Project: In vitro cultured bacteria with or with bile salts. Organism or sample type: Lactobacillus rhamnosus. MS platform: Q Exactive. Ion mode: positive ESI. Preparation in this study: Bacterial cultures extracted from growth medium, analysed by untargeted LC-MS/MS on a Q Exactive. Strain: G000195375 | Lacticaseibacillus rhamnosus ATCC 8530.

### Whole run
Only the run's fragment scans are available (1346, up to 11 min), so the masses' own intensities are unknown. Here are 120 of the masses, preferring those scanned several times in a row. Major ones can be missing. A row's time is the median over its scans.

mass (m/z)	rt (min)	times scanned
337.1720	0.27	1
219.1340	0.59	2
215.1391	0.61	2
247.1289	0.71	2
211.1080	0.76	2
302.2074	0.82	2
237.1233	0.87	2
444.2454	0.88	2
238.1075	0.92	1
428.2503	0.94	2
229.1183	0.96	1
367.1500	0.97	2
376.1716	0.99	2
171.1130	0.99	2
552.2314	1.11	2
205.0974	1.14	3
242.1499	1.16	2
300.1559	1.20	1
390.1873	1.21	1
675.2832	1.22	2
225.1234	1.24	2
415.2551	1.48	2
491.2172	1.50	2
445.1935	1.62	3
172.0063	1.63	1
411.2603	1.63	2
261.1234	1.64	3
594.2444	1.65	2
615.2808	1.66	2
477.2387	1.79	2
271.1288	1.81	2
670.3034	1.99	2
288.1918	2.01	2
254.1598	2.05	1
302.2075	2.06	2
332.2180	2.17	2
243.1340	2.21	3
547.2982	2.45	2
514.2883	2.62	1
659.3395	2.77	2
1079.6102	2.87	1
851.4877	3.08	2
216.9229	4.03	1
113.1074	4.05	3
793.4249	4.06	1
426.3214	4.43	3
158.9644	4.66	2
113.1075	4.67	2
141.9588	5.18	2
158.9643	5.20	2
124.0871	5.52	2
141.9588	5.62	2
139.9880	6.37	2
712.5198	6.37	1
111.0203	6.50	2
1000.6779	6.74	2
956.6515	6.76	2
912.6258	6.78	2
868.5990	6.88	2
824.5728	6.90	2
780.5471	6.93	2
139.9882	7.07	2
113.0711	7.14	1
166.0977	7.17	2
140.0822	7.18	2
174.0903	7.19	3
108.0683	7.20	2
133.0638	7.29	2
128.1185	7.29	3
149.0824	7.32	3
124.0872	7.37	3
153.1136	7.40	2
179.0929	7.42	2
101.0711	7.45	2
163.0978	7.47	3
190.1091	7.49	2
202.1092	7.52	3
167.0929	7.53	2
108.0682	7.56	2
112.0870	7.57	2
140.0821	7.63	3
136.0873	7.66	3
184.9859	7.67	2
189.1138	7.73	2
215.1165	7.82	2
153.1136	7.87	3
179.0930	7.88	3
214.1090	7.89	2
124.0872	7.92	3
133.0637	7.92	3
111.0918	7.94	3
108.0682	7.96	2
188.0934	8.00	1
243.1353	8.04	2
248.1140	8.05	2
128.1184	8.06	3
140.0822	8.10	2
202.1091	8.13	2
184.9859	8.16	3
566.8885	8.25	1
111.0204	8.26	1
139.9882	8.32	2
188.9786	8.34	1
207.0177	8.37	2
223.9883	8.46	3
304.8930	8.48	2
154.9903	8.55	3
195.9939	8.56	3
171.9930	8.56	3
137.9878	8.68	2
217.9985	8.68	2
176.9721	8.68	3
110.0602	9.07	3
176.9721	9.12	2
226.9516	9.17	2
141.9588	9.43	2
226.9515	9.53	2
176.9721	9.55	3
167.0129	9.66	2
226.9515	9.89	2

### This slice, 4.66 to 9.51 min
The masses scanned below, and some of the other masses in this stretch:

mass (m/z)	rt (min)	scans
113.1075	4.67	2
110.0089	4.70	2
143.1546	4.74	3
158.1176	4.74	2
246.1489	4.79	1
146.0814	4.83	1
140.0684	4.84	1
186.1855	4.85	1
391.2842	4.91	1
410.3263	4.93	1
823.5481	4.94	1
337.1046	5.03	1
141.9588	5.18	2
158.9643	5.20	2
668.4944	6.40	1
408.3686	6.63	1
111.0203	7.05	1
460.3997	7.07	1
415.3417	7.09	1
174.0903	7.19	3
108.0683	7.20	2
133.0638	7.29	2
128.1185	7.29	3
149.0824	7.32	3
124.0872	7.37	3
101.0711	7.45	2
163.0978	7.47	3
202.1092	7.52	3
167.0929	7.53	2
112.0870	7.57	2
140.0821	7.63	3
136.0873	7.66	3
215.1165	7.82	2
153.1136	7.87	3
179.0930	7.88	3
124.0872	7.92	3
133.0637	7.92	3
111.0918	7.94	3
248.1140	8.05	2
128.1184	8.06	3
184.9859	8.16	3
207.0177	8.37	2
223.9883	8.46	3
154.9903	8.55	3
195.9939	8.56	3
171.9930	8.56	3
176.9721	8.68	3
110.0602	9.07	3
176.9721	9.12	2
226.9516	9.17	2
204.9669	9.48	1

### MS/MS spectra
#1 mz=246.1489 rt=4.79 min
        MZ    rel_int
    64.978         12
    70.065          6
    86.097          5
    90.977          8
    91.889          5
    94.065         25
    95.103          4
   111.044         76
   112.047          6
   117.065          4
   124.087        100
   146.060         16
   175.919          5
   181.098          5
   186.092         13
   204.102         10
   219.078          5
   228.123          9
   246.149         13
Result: Mass differences fit C3H6 to 204.102. By mass alone: 124.087 C6H10N3+, 111.044 C6H7O2+, 94.065 C6H8N+, 86.097 C5H12N+, 70.065 C4H8N+.

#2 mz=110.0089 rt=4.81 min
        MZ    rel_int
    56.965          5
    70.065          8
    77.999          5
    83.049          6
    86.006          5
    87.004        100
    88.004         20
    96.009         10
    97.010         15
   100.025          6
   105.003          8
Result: Probably not a sample metabolite as such: magnesium adduct ion, MgC3H4NO2+.

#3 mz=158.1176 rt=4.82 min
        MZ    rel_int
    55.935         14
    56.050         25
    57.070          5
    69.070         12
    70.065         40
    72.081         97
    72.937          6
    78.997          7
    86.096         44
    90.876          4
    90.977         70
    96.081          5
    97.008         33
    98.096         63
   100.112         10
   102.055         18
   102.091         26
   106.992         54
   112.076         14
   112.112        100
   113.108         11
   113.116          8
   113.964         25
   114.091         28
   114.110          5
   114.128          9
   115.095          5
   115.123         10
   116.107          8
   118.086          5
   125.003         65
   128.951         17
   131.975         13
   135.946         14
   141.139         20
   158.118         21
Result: Likely formula C8H15NO2 ([M+H]+, ion C8H16NO2+).
Peaks:
158.118: C8H16NO2+ precursor
118.086: C5H12NO2+ (loss of C3H4)
116.107: C6H14NO+ (loss of C2H2O)
114.128: C7H16N+ (loss of CO2)
114.091: C6H12NO+ (loss of C2H4O)
112.112: C7H14N+ (loss of CH2O2)
112.076: C6H10NO+ (loss of C2H6O)
102.091: C5H12NO+ (loss of C3H4O)
102.055: C4H8NO2+ (loss of C4H8)
100.112: C6H14N+ (loss of C2H2O2)
98.096: C6H12N+ (loss of C2H4O2)
96.081: C6H10N+ (loss of C2H6O2)
86.096: C5H12N+ (loss of C3H4O2)
72.081: C4H10N+ (loss of C4H6O2)
70.065: C4H8N+ (loss of C4H8O2)
69.070: C5H9+ (loss of C3H7NO2)
57.070: C4H9+
56.050: C3H6N+

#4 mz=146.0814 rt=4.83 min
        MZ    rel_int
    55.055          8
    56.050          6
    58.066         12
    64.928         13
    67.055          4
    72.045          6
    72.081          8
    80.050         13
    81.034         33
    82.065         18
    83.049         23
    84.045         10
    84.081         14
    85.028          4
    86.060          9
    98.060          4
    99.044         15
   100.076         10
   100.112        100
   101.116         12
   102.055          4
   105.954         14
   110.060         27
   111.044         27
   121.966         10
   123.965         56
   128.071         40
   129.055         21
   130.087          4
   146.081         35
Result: Mass differences fit NH3 to 129.055, H2O to 128.071, H2O + NH3 to 111.044, 2 H2O to 110.060. By mass alone: 129.055 C6H9O3+, 128.071 C6H10NO2+, 100.076 C5H10NO+, 99.044 C5H7O2+, 86.060 C4H8NO+, 84.081 C5H10N+, 84.045 C4H6NO+, 83.049 C5H7O+, 82.065 C5H8N+, 80.050 C5H6N+, 72.081 C4H10N+, 72.045 C3H6NO+, 58.066 C3H8N+, 56.050 C3H6N+.

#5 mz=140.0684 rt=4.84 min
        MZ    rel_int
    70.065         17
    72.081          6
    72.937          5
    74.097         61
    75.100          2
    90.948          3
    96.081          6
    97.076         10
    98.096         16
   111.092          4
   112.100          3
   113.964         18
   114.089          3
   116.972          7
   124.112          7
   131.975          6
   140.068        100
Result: By mass alone: 72.081 C4H10N+, 70.065 C4H8N+.

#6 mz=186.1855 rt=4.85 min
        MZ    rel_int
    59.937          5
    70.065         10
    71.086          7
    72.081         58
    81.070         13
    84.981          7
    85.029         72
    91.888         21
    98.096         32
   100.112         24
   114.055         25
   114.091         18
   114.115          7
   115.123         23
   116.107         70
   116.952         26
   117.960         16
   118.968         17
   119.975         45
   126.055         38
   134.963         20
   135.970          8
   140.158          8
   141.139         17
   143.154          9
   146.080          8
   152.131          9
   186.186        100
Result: Likely formula C11H23NO ([M+H]+, ion C11H24NO+).

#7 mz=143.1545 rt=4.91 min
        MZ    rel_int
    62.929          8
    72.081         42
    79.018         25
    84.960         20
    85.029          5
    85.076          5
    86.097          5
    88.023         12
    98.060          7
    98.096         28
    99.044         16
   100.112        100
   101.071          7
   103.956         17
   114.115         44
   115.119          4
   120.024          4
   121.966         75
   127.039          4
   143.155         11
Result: Likely formula C8H18N2 ([M+H]+, ion C8H19N2+).
Peaks:
143.155: C8H19N2+ precursor
100.112: C6H14N+ (loss of C2H5N)
98.096: C6H12N+ (loss of C2H7N)
86.097: C5H12N+ (loss of C3H7N)
85.076: C4H9N2+ (loss of C4H10)
72.081: C4H10N+ (loss of C4H9N)

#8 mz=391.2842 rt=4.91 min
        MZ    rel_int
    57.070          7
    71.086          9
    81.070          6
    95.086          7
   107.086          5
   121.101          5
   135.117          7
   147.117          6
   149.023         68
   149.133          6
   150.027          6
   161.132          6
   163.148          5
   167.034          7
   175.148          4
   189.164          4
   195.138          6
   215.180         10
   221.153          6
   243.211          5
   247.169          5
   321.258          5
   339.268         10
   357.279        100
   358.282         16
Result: Likely formula C24H38O4 ([M+H]+, ion C24H39O4+).

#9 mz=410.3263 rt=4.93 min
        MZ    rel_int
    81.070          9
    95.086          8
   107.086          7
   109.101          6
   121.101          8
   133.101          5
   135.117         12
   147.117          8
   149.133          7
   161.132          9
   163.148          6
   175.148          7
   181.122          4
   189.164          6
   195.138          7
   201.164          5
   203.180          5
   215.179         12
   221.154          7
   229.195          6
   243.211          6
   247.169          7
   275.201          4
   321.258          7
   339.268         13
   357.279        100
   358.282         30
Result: Level 2: Deoxycholic acid | C24H40O4 | [M+NH4]+ | CC(CCC(=O)O)C1CCC2C3CCC4CC(O)CCC4(C)C3CC(O)C12C Could also be ChenoDeoxyCholic acid (CC(CCC(=O)O)C1CCC2C3C(O)CC4CC(O)CCC4(C)C3CCC12C).
Peaks:
357.279: C24H37O2+ (loss of 2 H2O + NH3)
339.268: C24H35O+
321.258: C24H33+
221.154: C14H21O2+
215.179: C16H23+
201.164: C15H21+
195.138: C12H19O2+
189.164: C14H21+
181.122: C11H17O2+
175.148: C13H19+
163.148: C12H19+
161.132: C12H17+
149.133: C11H17+
147.117: C11H15+
135.117: C10H15+
133.101: C10H13+
121.101: C9H13+
109.101: C8H13+
107.086: C8H11+
95.086: C7H11+
81.070: C6H9+

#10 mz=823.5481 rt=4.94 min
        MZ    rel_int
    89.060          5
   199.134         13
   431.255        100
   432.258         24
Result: Elutes with scan 9, and the two masses fit one molecule, C24H40O4, as [M+NH4]+ there and [2M+K]+ here. So this ion is probably C48H80KO8+.
Peaks:
431.255: C24H40KO4+
199.134: C11H19O3+

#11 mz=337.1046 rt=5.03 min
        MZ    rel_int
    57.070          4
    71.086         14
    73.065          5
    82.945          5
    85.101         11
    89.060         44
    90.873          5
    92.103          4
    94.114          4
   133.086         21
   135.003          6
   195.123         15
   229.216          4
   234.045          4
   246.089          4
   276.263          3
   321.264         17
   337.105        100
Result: Diethylene glycol dibenzoate, O=C(OCCOCCOC(=O)c1ccccc1)c1ccccc1; C18H18O5, [M+Na]+. No standard was run. Another ion of the same compound would help confirm this.
Peaks:
337.105: C18H18NaO5+ precursor
85.101: C6H13+
73.065: C4H9O+
71.086: C5H11+
57.070: C4H9+

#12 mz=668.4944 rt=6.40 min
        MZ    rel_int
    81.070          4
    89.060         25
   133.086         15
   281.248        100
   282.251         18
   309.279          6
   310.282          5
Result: Likely formula C34H66O11 ([M+NH4]+, ion C34H70NO11+).
Peaks:
309.279: C20H37O2+
281.248: C18H33O2+
133.086: C6H13O3+
89.060: C4H9O2+
81.070: C6H9+

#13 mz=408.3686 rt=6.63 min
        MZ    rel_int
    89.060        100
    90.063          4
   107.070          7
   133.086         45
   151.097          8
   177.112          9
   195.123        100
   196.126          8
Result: [M+NH4]+ of C22H46O5; a weak lead is 2-[2-[2-(2-tetradecoxyethoxy)ethoxy]ethoxy]ethanol, CCCCCCCCCCCCCCOCCOCCOCCOCCO or something close to it. Class: Organooxygen compounds.
Peaks:
195.123: C8H19O5+
151.097: C6H15O4+
107.070: C4H11O3+

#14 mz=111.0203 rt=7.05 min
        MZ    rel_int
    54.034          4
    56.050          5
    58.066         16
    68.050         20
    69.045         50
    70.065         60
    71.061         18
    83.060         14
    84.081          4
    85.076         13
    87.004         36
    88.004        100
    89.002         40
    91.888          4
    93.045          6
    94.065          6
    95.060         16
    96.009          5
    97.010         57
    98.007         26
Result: Not annotated.

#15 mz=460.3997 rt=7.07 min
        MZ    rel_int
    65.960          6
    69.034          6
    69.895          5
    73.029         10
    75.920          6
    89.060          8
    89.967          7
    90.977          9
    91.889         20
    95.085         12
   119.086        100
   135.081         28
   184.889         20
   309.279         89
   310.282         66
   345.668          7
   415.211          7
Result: By mass alone: 135.081 C9H11O+, 119.086 C9H11+, 95.085 C7H11+, 89.060 C4H9O2+, 73.029 C3H5O2+, 69.034 C4H5O+.

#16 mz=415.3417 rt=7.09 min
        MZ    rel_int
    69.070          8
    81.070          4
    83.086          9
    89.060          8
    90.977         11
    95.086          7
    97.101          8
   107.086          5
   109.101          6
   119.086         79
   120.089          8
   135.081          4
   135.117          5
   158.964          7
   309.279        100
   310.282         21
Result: [M+H]+ of C24H46O5; a weak lead is 2-[2-(2-hydroxyethoxy)ethoxy]ethyl (Z)-octadec-9-enoate, CCCCCCCCC=CCCCCCCCC(=O)OCCOCCOCCO or something close to it.
Peaks:
309.279: C20H37O2+
135.117: C10H15+
135.081: C9H11O+
119.086: C9H11+
109.101: C8H13+
107.086: C8H11+
97.101: C7H13+
95.086: C7H11+
83.086: C6H11+
81.070: C6H9+
69.070: C5H9+

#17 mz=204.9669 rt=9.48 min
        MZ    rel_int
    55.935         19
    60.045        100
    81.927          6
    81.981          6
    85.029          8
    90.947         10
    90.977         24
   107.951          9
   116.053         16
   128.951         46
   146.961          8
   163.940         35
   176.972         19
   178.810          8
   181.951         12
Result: Reads as inorganic or metal-containing ion.

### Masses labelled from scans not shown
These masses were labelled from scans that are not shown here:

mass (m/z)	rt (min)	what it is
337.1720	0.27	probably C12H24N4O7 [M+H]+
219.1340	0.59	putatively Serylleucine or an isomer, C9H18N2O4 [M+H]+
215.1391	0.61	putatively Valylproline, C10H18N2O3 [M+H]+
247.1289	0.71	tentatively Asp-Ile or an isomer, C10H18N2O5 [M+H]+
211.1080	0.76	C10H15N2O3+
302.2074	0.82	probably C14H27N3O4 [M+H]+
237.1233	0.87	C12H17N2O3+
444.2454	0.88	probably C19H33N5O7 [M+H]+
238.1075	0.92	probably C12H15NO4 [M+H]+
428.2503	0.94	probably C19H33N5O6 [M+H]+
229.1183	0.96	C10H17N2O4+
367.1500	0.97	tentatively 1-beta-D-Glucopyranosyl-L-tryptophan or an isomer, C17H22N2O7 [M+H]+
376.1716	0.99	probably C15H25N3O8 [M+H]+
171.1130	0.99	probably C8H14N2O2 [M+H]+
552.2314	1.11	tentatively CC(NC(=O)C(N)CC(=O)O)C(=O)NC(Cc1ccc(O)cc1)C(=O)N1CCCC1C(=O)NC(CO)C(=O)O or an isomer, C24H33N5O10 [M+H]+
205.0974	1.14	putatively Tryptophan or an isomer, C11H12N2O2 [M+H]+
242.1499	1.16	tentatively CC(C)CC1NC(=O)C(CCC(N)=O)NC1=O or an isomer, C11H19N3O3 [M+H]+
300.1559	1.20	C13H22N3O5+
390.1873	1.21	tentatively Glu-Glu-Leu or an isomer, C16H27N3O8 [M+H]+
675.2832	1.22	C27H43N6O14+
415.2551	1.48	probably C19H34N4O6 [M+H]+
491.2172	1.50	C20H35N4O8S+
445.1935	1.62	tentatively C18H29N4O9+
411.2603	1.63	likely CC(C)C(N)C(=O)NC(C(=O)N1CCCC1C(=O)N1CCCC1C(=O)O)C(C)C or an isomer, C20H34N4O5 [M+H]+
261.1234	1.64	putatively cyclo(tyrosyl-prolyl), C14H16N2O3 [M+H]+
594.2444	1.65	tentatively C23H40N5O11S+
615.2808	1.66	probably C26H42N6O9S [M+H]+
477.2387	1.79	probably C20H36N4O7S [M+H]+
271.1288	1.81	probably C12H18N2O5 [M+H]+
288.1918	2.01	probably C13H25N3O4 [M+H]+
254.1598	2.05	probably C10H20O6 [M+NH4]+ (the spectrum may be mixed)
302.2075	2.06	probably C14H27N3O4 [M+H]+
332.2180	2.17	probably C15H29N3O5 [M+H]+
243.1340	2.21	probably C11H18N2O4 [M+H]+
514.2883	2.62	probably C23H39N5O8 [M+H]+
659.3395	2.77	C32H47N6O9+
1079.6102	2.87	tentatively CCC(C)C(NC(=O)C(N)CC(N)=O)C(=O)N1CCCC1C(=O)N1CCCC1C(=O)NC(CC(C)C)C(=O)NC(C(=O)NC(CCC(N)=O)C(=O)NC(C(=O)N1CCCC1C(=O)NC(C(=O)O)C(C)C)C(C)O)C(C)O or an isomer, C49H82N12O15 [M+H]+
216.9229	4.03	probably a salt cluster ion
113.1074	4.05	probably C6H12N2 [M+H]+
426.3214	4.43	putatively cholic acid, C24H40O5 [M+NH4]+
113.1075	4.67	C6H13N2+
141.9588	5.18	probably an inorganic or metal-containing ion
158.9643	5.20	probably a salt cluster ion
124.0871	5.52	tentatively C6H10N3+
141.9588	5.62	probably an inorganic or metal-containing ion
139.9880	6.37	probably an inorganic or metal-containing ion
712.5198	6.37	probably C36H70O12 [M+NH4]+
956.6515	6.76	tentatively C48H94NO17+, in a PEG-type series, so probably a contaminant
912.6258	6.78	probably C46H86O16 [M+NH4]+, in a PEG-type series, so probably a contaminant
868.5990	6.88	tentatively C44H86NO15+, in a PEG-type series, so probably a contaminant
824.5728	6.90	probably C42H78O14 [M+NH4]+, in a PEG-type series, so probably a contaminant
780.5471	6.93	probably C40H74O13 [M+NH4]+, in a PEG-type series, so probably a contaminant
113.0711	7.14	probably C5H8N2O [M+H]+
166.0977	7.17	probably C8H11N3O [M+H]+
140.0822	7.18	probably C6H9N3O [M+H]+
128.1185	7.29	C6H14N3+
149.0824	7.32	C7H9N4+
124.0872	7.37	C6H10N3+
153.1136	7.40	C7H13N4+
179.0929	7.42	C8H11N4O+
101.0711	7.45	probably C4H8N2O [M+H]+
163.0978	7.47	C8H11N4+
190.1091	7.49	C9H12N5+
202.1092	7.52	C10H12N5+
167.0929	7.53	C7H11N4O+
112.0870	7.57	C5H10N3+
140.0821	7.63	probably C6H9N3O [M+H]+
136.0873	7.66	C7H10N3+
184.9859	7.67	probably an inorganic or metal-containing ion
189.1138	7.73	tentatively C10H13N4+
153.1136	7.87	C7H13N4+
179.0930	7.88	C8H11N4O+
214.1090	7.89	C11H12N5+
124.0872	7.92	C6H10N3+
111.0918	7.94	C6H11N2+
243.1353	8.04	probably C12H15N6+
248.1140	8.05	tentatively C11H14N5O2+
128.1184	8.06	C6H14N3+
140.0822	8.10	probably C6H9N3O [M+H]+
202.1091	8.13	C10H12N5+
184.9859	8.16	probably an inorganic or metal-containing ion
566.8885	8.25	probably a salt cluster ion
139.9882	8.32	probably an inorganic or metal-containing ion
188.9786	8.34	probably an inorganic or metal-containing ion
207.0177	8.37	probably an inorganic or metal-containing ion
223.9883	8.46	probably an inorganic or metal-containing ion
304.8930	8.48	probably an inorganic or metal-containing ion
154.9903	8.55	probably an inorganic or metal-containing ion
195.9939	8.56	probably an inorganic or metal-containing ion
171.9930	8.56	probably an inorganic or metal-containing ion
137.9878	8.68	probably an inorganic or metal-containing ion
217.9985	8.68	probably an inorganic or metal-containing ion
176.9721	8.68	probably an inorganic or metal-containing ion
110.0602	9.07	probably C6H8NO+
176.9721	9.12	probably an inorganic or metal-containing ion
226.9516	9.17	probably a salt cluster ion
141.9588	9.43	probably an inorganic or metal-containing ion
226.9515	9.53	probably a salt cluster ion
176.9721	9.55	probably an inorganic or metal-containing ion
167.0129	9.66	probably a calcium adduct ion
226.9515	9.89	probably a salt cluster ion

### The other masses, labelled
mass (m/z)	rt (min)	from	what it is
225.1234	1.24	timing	probably [M+H-NH3]+ of the molecule that gives 242.1499 (tentatively CC(C)CC1NC(=O)C(CCC(N)=O)NC1=O or an isomer)
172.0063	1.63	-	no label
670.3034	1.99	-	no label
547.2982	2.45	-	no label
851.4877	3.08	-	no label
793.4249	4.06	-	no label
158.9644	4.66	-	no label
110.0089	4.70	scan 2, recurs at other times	probably a magnesium adduct ion (perhaps background, or a peak's tail)
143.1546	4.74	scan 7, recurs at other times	probably C8H18N2 [M+H]+ (perhaps background, or a peak's tail)
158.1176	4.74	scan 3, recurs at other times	probably C8H15NO2 [M+H]+ (perhaps background, or a peak's tail)
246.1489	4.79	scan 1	no label
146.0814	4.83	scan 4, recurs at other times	no label (perhaps background, or a peak's tail)
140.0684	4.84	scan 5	no label
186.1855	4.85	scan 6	probably C11H23NO [M+H]+
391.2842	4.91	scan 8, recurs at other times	probably C24H38O4 [M+H]+ (perhaps background, or a peak's tail)
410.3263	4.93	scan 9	putatively Deoxycholic acid or an isomer, C24H40O4 [M+NH4]+
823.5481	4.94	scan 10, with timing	probably [2M+K]+ of the molecule that gives 410.3263 (putatively Deoxycholic acid or an isomer)
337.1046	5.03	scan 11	likely Diethylene glycol dibenzoate, C18H18O5 [M+Na]+, usually a lab contaminant
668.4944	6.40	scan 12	probably C34H66O11 [M+NH4]+
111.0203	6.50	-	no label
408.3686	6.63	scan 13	tentatively 2-[2-[2-(2-tetradecoxyethoxy)ethoxy]ethoxy]ethanol or an isomer, C22H46O5 [M+NH4]+, usually a lab contaminant
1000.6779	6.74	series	likely an ethoxylated polymer, in a series 44.026 Da apart in neutral mass
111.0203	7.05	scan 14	no label
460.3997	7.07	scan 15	no label
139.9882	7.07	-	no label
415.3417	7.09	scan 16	tentatively 2-[2-(2-hydroxyethoxy)ethoxy]ethyl (Z)-octadec-9-enoate or an isomer, C24H46O5 [M+H]+, usually a lab contaminant
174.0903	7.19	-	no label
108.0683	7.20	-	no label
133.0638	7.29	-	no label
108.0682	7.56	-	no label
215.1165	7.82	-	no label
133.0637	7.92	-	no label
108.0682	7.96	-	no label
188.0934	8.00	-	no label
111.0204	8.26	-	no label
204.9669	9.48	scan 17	probably an inorganic or metal-containing ion

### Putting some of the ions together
- At 1.16 min, 2 masses probably come from one molecule, tentatively CC(C)CC1NC(=O)C(CCC(N)=O)NC1=O or an isomer (C11H19N3O3): 242.1499 [M+H]+ and 225.1234 [M+H-NH3]+.
- At 4.93 min, 2 masses probably come from one molecule, putatively Deoxycholic acid or an isomer (C24H40O4): 410.3263 [M+NH4]+ and 823.5481 [2M+K]+.